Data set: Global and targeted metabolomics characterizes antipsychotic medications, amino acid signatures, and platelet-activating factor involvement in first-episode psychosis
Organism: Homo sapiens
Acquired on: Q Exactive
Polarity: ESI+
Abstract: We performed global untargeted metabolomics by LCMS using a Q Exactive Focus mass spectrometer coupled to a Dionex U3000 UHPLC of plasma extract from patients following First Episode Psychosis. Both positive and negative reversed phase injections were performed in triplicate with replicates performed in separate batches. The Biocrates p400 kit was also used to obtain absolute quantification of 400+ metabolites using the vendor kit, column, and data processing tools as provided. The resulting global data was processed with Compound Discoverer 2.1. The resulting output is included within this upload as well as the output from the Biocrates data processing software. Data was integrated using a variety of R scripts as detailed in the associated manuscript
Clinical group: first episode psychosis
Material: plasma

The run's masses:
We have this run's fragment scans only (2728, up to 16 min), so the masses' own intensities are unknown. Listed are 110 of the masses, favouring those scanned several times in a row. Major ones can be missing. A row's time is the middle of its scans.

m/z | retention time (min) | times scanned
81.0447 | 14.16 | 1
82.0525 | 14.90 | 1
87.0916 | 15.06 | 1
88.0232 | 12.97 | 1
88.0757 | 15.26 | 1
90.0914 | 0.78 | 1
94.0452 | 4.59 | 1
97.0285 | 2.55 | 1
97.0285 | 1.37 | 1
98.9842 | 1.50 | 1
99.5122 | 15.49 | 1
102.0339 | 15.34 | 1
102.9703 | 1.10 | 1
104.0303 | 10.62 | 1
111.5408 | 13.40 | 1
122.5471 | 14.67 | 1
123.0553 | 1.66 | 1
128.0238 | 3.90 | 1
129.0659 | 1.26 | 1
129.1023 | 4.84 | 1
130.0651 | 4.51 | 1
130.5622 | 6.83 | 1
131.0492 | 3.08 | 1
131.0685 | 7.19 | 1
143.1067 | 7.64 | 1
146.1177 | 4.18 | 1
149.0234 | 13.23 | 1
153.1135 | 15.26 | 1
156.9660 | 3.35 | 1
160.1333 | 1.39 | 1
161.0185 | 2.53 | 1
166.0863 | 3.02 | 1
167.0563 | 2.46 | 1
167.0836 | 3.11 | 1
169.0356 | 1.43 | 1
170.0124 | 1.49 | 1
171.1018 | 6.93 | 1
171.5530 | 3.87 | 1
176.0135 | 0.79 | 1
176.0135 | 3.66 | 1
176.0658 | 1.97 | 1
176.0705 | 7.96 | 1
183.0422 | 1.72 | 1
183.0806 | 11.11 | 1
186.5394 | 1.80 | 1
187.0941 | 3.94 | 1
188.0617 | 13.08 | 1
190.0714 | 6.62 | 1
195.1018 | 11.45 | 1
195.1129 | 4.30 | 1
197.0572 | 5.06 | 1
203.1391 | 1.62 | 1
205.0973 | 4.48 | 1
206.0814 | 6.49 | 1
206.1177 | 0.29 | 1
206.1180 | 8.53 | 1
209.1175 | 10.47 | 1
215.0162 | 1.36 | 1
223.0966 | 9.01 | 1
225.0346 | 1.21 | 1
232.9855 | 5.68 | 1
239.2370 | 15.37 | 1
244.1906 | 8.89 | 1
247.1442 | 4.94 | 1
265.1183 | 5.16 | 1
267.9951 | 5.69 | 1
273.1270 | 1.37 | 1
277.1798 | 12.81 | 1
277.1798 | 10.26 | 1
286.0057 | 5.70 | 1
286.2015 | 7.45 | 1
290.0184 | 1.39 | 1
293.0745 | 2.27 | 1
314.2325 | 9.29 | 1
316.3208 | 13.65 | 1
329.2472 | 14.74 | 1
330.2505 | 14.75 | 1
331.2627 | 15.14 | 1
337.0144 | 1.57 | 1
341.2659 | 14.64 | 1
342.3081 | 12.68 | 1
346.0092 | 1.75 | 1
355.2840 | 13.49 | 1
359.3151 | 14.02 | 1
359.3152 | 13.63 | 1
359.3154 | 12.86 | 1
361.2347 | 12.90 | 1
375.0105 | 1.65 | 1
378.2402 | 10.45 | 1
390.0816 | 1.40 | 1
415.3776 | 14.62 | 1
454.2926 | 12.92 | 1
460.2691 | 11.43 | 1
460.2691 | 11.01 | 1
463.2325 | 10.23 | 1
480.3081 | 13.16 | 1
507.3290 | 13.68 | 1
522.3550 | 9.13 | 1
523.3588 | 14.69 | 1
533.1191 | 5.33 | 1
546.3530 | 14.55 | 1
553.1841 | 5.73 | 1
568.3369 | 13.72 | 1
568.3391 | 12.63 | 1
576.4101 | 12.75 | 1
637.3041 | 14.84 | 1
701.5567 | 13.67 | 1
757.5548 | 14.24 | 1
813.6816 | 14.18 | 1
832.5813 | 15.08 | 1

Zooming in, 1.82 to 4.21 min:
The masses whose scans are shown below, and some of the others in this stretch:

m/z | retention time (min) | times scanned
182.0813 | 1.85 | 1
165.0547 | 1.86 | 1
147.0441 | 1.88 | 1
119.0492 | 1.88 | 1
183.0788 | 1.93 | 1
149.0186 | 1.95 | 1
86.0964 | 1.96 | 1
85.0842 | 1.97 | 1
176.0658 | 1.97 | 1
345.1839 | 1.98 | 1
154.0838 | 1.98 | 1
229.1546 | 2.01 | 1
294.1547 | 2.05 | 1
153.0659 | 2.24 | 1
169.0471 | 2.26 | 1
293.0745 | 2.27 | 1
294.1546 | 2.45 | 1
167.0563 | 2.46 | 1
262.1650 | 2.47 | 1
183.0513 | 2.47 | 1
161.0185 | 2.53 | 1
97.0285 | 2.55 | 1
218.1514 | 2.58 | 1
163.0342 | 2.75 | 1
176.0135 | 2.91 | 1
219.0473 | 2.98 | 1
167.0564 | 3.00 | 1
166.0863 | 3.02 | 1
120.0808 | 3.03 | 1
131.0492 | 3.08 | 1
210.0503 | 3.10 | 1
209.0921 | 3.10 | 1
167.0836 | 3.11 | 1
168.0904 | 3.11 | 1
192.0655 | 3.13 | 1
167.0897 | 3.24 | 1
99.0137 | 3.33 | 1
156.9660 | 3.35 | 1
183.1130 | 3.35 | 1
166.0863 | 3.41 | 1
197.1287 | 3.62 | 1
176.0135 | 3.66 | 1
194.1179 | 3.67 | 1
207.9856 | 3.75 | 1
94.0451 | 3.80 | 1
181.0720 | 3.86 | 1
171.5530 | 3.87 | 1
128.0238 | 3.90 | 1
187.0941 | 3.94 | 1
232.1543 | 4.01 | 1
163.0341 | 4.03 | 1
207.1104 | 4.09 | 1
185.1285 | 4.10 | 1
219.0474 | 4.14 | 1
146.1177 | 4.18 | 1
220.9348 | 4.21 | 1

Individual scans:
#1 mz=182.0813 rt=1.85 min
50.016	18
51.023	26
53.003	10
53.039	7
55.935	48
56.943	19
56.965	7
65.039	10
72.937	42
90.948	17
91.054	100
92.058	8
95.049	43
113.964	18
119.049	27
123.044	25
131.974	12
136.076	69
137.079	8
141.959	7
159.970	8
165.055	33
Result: C9H11NO3, seen as [M+H]+; assigned to Tyrosine, NC(Cc1ccc(O)cc1)C(=O)O. (p = 0.98). Class: Carboxylic acids and derivatives.
Peak assignments:
- 165.055 C9H9O3+
- 136.076 C8H10NO+ tyrosine immonium
- 123.044 C7H7O2+
- 119.049 C8H7O+
- 95.049 C6H7O+ (*c1ccc(O)cc1)
- 91.054 C7H7+ benzyl/tropylium
- 65.039 C5H5+
- 53.039 C4H5+
- 53.003 C3HO+
- 51.023 C4H3+
- 50.016 C4H2+•
Possible structures for C9H11NO3 [M+H]+ (probability):
- Tyrosine, NC(Cc1ccc(O)cc1)C(=O)O 0.98
- other 0.02

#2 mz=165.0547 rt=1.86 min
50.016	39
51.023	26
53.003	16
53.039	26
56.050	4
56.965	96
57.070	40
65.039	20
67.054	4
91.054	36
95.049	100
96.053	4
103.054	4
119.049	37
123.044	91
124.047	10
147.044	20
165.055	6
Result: Comes out with scan 1, and the two masses fit one molecule, C9H11NO3, as [M+H]+ there and [M+H-NH3]+ here. The ion is then C9H9O3+.
Peak assignments:
- 165.055 C9H9O3+ (precursor)
- 147.044 C9H7O2+
- 123.044 C7H7O2+
- 119.049 C8H7O+
- 103.054 C8H7+
- 95.049 C6H7O+
- 91.054 C7H7+
- 67.054 C5H7+
- 65.039 C5H5+
- 53.039 C4H5+
- 53.003 C3HO+
- 51.023 C4H3+
- 50.016 C4H2+•

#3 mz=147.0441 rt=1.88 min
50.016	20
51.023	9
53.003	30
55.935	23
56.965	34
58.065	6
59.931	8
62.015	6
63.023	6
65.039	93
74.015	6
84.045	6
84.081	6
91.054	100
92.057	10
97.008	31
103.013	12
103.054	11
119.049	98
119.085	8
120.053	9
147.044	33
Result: Composition C9H7O2+; not identified further. (p = 1.00).
Peak assignments:
- 147.044 C9H7O2+ (precursor)
- 119.049 C8H7O+
- 103.054 C8H7+
- 91.054 C7H7+
- 65.039 C5H5+
- 63.023 C5H3+
- 53.003 C3HO+
- 51.023 C4H3+
- 50.016 C4H2+•

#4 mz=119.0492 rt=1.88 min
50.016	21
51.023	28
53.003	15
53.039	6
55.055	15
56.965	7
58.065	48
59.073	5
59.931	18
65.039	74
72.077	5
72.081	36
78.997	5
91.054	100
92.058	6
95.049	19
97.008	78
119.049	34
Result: Composition C8H7O+; not identified further. Possibly formed in the source. (p = 1.00).
Peak assignments:
- 119.049 C8H7O+ (precursor)
- 91.054 C7H7+
- 65.039 C5H5+
- 53.039 C4H5+
- 53.003 C3HO+
- 51.023 C4H3+
- 50.016 C4H2+•

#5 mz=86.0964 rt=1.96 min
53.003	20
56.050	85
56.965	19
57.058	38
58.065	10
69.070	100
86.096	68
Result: Composition C5H12N+; not identified further. (p = 1.00).
Peak assignments:
- 86.096 C5H12N+ (precursor)
- 69.070 C5H9+
- 58.065 C3H8N+
- 56.050 C3H6N+

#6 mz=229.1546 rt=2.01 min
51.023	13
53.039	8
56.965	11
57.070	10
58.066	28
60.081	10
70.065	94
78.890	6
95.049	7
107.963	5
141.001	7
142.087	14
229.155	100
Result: Composition C11H21N2O3+; not identified further. (p = 1.00). Class: Carboxylic acids and derivatives.
Peak assignments:
- 229.155 C11H21N2O3+ (precursor)
- 142.087 C7H12NO2+
- 95.049 C6H7O+
- 70.065 C4H8N+
- 60.081 C3H10N+
- 58.066 C3H8N+
- 57.070 C4H9+
- 53.039 C4H5+
- 51.023 C4H3+

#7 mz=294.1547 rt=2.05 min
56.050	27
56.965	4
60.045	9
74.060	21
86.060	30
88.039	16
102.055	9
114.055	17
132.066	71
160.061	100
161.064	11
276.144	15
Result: Likely formula C12H23NO7 ([M+H]+, ion C12H24NO7+). (p = 0.95). Class: Carboxylic acids and derivatives.
Peak assignments:
- 276.144 C12H22NO6+
- 160.061 C6H10NO4+
- 132.066 C5H10NO3+
- 114.055 C5H8NO2+
- 102.055 C4H8NO2+
- 88.039 C3H6NO2+
- 86.060 C4H8NO+
- 74.060 C3H8NO+
- 60.045 C2H6NO+
- 56.050 C3H6N+

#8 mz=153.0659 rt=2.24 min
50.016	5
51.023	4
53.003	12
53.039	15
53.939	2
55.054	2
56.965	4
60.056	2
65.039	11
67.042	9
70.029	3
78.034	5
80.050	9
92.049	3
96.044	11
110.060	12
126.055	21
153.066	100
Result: C7H8N2O2, seen as [M+H]+; assigned to N1-Methyl-2-pyridone-5-carboxamide, Cn1cc(C(N)=O)ccc1=O. (p = 0.92). Class: Pyridines and derivatives.
Peak assignments:
- 153.066 C7H9N2O2+ (precursor)
- 126.055 C6H8NO2+
- 110.060 C6H8NO+
- 96.044 C5H6NO+
- 92.049 C6H6N+
- 80.050 C5H6N+
- 78.034 C5H4N+
- 70.029 C3H4NO+
- 65.039 C5H5+
- 55.054 C4H7+
- 53.039 C4H5+
- 53.003 C3HO+
- 51.023 C4H3+
- 50.016 C4H2+•
Possible structures for C7H8N2O2 [M+H]+ (probability):
- N1-Methyl-2-pyridone-5-carboxamide, Cn1cc(C(N)=O)ccc1=O 0.92
- other 0.08

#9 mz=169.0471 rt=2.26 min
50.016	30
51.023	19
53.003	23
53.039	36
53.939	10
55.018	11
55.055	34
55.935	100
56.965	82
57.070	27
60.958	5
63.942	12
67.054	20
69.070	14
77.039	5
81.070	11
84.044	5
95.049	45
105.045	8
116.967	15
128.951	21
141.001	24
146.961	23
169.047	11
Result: Composition C6H10NaO4+; not identified further. Another ion of the same compound would help confirm this.

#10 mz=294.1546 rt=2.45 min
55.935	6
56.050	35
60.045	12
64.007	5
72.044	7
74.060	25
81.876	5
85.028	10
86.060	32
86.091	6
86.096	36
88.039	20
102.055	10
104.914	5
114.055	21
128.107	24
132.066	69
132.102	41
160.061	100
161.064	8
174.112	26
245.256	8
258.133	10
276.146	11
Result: Likely formula C12H23NO7 ([M+H]+, ion C12H24NO7+). (p = 0.97). Class: Carboxylic acids and derivatives.
Peak assignments:
- 258.133 C12H20NO5+
- 174.112 C8H16NO3+
- 160.061 C6H10NO4+
- 132.102 C6H14NO2+
- 132.066 C5H10NO3+
- 128.107 C7H14NO+
- 114.055 C5H8NO2+
- 102.055 C4H8NO2+
- 88.039 C3H6NO2+
- 86.096 C5H12N+
- 86.060 C4H8NO+
- 85.028 C4H5O2+
- 74.060 C3H8NO+
- 72.044 C3H6NO+
- 60.045 C2H6NO+
- 56.050 C3H6N+

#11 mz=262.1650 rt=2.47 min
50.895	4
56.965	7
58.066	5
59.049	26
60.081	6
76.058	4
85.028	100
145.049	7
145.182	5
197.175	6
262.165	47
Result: Level 3: CAR 5:0;O | C12H23NO5 | [M+H]+.
Peak assignments:
- 262.165 C12H24NO5+ (precursor)
- 145.049 C6H9O4+
- 85.028 C4H5O2+
- 60.081 C3H10N+
- 59.049 C3H7O+
- 58.066 C3H8N+

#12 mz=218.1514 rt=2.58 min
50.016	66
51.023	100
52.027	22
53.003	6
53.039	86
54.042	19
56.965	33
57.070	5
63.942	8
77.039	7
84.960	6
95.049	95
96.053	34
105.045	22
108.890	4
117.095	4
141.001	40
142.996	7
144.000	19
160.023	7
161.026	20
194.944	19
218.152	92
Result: Composition C12H21NNaO+; not identified further. Another ion of the same compound would help confirm this. (p = 0.97).
Peak assignments:
- 218.152 C12H21NNaO+ (precursor)
- 95.049 C6H7O+
- 77.039 C6H5+
- 57.070 C4H9+
- 53.039 C4H5+
- 53.003 C3HO+
- 51.023 C4H3+
- 50.016 C4H2+•

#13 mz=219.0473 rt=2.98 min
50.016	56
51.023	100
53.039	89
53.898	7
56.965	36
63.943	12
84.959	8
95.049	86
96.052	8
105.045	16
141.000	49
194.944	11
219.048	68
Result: Composition C12H11O2S+; not identified further. (p = 1.00). Class: Benzene and substituted derivatives.
Peak assignments:
- 219.048 C12H11O2S+ (precursor)
- 141.000 C6H5O2S+
- 95.049 C6H7O+
- 53.039 C4H5+
- 51.023 C4H3+
- 50.016 C4H2+•

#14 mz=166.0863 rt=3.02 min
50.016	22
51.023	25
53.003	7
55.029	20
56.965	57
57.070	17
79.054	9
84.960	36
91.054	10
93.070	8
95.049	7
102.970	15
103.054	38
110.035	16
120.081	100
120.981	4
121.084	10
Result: C9H11NO2, seen as [M+H]+; assigned to Phenylalanine, NC(Cc1ccccc1)C(=O)O. (p = 0.91).
Peak assignments:
- 120.081 C8H10N+ phenylalanine immonium
- 103.054 C8H7+
- 95.049 C6H7O+
- 93.070 C7H9+ (*Cc1ccccc1)
- 91.054 C7H7+ benzyl/tropylium
- 79.054 C6H7+ (*c1ccccc1)
- 57.070 C4H9+
- 53.003 C3HO+
- 51.023 C4H3+
- 50.016 C4H2+•
Possible structures for C9H11NO2 [M+H]+ (probability):
- Phenylalanine, NC(Cc1ccccc1)C(=O)O 0.91
- other 0.09

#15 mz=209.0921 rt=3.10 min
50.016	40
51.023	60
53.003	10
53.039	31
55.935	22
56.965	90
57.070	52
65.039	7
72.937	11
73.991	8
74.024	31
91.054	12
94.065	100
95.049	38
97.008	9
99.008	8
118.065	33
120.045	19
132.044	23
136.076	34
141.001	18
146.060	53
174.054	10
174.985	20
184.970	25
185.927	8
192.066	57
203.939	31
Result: C10H12N2O3, seen as [M+H]+; assigned to Kynurenine, Nc1ccccc1C(=O)CC(N)C(=O)O. (p = 0.98). Class: Organooxygen compounds.
Peak assignments:
- 192.066 C10H10NO3+
- 174.054 C10H8NO2+
- 146.060 C9H8NO+
- 136.076 C8H10NO+ (*CC(=O)c1ccccc1N)
- 132.044 C8H6NO+
- 120.045 C7H6NO+ (*C(=O)c1ccccc1N)
- 118.065 C8H8N+
- 99.008 C4H3O3+
- 95.049 C6H7O+
- 94.065 C6H8N+ (*c1ccccc1N)
- 91.054 C7H7+
- 74.024 C2H4NO2+
- 65.039 C5H5+
- 57.070 C4H9+
- 53.039 C4H5+
- 53.003 C3HO+
- 51.023 C4H3+
- 50.016 C4H2+•
Possible structures for C10H12N2O3 [M+H]+ (probability):
- Kynurenine, Nc1ccccc1C(=O)CC(N)C(=O)O 0.98
- other 0.02

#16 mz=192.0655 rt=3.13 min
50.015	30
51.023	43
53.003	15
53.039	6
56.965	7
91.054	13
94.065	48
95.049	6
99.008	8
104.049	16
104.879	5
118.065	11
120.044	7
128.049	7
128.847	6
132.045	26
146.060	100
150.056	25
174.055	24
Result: Elutes with scan 15, and together they fit one molecule, C10H12N2O3, as [M+H]+ there and [M+H-NH3]+ here. That would make the ion C10H10NO3+.
Peak assignments:
- 174.055 C10H8NO2+
- 150.056 C8H8NO2+
- 146.060 C9H8NO+
- 132.045 C8H6NO+
- 128.049 C9H6N+
- 120.044 C7H6NO+
- 118.065 C8H8N+
- 104.049 C7H6N+
- 99.008 C4H3O3+
- 95.049 C6H7O+
- 94.065 C6H8N+
- 91.054 C7H7+
- 53.039 C4H5+
- 53.003 C3HO+
- 51.023 C4H3+
- 50.015 C4H2+•

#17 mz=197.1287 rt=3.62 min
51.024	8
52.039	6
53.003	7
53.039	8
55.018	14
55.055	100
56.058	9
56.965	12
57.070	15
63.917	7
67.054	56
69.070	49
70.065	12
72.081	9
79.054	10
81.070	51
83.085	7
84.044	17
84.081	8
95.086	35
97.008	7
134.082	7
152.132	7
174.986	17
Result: Composition C10H17N2O2+; not identified further. (p = 0.93).
Peak assignments:
- 95.086 C7H11+
- 84.081 C5H10N+
- 84.044 C4H6NO+
- 83.085 C6H11+
- 81.070 C6H9+
- 79.054 C6H7+
- 72.081 C4H10N+
- 70.065 C4H8N+
- 69.070 C5H9+
- 67.054 C5H7+
- 57.070 C4H9+
- 55.055 C4H7+
- 55.018 C3H3O+
- 53.039 C4H5+
- 53.003 C3HO+
- 51.024 C4H3+

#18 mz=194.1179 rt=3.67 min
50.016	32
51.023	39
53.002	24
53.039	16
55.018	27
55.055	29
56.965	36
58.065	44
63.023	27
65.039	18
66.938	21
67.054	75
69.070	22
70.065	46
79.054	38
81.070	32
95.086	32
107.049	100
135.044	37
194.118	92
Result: Composition C11H16NO2+; not identified further. (p = 0.99).
Peak assignments:
- 194.118 C11H16NO2+ (precursor)
- 135.044 C8H7O2+
- 107.049 C7H7O+
- 95.086 C7H11+
- 81.070 C6H9+
- 79.054 C6H7+
- 70.065 C4H8N+
- 69.070 C5H9+
- 67.054 C5H7+
- 65.039 C5H5+
- 63.023 C5H3+
- 58.065 C3H8N+
- 55.055 C4H7+
- 55.018 C3H3O+
- 53.039 C4H5+
- 53.002 C3HO+
- 51.023 C4H3+
- 50.016 C4H2+•

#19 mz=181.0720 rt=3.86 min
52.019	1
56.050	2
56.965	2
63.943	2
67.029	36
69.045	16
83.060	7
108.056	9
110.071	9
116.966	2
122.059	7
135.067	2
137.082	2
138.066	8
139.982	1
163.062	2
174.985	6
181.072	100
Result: Neutral formula C7H8N4O2 ([M+H]+); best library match Theobromine, SMILES Cn1cnc2c1c(=O)[nH]c(=O)n2C. (Imidazopyrimidines).
Peak assignments:
- 181.072 C7H9N4O2+ (precursor)
- 163.062 C7H7N4O+
- 138.066 C6H8N3O+
- 135.067 C6H7N4+
- 122.059 C5H6N4+•
- 110.071 C5H8N3+
- 108.056 C5H6N3+
- 83.060 C4H7N2+
- 69.045 C3H5N2+
- 67.029 C3H3N2+

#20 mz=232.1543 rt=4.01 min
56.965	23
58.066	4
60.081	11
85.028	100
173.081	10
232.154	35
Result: CAR 4:0, C11H21NO4, [M+H]+; acylcarnitine by its class-specific fragments.
Peak assignments:
- 232.154 C11H22NO4+ (precursor)
- 173.081 C8H13O4+
- 85.028 C4H5O2+
- 60.081 C3H10N+
- 58.066 C3H8N+

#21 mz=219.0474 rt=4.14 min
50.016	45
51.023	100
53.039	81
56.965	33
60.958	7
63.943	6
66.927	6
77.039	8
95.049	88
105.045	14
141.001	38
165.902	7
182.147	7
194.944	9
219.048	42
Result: Composition C12H11O2S+; not identified further. (p = 1.00). Class: Benzene and substituted derivatives.
Peak assignments:
- 219.048 C12H11O2S+ (precursor)
- 141.001 C6H5O2S+
- 95.049 C6H7O+
- 77.039 C6H5+
- 53.039 C4H5+
- 51.023 C4H3+
- 50.016 C4H2+•

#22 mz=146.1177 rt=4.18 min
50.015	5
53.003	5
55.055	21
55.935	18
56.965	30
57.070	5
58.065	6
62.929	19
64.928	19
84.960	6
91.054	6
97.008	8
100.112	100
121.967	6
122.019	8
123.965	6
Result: Composition C7H16NO2+; not identified further. (p = 1.00).
Peak assignments:
- 100.112 C6H14N+
- 58.065 C3H8N+
- 57.070 C4H9+
- 55.055 C4H7+
- 53.003 C3HO+

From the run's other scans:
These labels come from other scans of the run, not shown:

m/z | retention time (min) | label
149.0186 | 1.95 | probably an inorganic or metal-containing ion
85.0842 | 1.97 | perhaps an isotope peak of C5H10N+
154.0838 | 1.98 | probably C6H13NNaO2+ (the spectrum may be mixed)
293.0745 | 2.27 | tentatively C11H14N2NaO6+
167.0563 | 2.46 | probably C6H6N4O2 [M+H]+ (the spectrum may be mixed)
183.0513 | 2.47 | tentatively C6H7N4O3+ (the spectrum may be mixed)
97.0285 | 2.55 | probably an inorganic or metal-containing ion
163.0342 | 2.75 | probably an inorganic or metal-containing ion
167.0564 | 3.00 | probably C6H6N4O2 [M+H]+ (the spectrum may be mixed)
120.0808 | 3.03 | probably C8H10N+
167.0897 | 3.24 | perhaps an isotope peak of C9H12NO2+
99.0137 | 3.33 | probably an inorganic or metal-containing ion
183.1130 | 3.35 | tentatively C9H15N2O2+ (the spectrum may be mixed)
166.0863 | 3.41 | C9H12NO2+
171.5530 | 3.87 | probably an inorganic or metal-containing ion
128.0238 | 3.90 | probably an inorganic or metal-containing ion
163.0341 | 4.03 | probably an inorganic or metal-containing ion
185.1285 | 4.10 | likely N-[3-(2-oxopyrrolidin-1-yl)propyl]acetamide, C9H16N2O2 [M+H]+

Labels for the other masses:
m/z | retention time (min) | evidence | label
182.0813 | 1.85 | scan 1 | Tyrosine, C9H11NO3 [M+H]+
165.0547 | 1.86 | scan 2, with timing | probably [M+H-NH3]+ of the molecule that gives 182.0813 (Tyrosine)
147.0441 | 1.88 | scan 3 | C9H7O2+
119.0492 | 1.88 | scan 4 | C8H7O+
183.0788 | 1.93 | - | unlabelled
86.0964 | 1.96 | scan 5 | C5H12N+
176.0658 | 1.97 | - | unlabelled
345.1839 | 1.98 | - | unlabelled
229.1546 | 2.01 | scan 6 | C11H21N2O3+
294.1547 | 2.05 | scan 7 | probably C12H23NO7 [M+H]+
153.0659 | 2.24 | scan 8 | N1-Methyl-2-pyridone-5-carboxamide, C7H8N2O2 [M+H]+
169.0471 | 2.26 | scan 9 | probably C6H10NaO4+
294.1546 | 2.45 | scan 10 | probably C12H23NO7 [M+H]+
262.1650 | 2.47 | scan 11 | CAR 5:0;O, C12H23NO5 [M+H]+
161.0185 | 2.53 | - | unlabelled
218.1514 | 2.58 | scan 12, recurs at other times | probably C12H21NNaO+ (perhaps background, or a peak's tail)
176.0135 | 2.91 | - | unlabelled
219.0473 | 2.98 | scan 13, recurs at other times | C12H11O2S+ (perhaps background, or a peak's tail)
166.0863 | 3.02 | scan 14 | Phenylalanine, C9H11NO2 [M+H]+
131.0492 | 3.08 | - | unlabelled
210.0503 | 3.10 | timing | probably [M+2Na-H]+ of the molecule that gives 166.0863 (Phenylalanine)
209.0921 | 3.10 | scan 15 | Kynurenine, C10H12N2O3 [M+H]+
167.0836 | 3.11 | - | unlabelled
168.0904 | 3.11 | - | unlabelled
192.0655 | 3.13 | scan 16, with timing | probably [M+H-NH3]+ of the molecule that gives 209.0921 (Kynurenine)
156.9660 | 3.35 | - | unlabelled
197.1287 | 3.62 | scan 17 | C10H17N2O2+
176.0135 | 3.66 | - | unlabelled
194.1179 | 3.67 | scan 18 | C11H16NO2+
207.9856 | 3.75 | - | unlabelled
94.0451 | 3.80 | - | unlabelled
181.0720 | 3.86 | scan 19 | putatively Theobromine, C7H8N4O2 [M+H]+
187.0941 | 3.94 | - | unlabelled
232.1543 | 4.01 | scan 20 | CAR 4:0, C11H21NO4 [M+H]+
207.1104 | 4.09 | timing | probably [M+Na]+ of the molecule that gives 185.1285 (likely N-[3-(2-oxopyrrolidin-1-yl)propyl]acetamide)
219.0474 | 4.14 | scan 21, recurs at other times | C12H11O2S+ (perhaps background, or a peak's tail)
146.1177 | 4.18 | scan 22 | C7H16NO2+
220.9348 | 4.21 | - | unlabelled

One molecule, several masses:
- At 1.85 min, 2 masses probably come from one molecule, Tyrosine (C9H11NO3): 182.0813 [M+H]+ and 165.0547 [M+H-NH3]+.
- At 3.02 min, 2 masses probably come from one molecule, Phenylalanine (C9H11NO2): 166.0863 [M+H]+ and 210.0503 [M+2Na-H]+.
- At 3.10 min, 2 masses probably come from one molecule, Kynurenine (C10H12N2O3): 209.0921 [M+H]+ and 192.0655 [M+H-NH3]+.
- At 4.10 min, 2 masses probably come from one molecule, likely N-[3-(2-oxopyrrolidin-1-yl)propyl]acetamide (C9H16N2O2): 185.1285 [M+H]+ and 207.1104 [M+Na]+.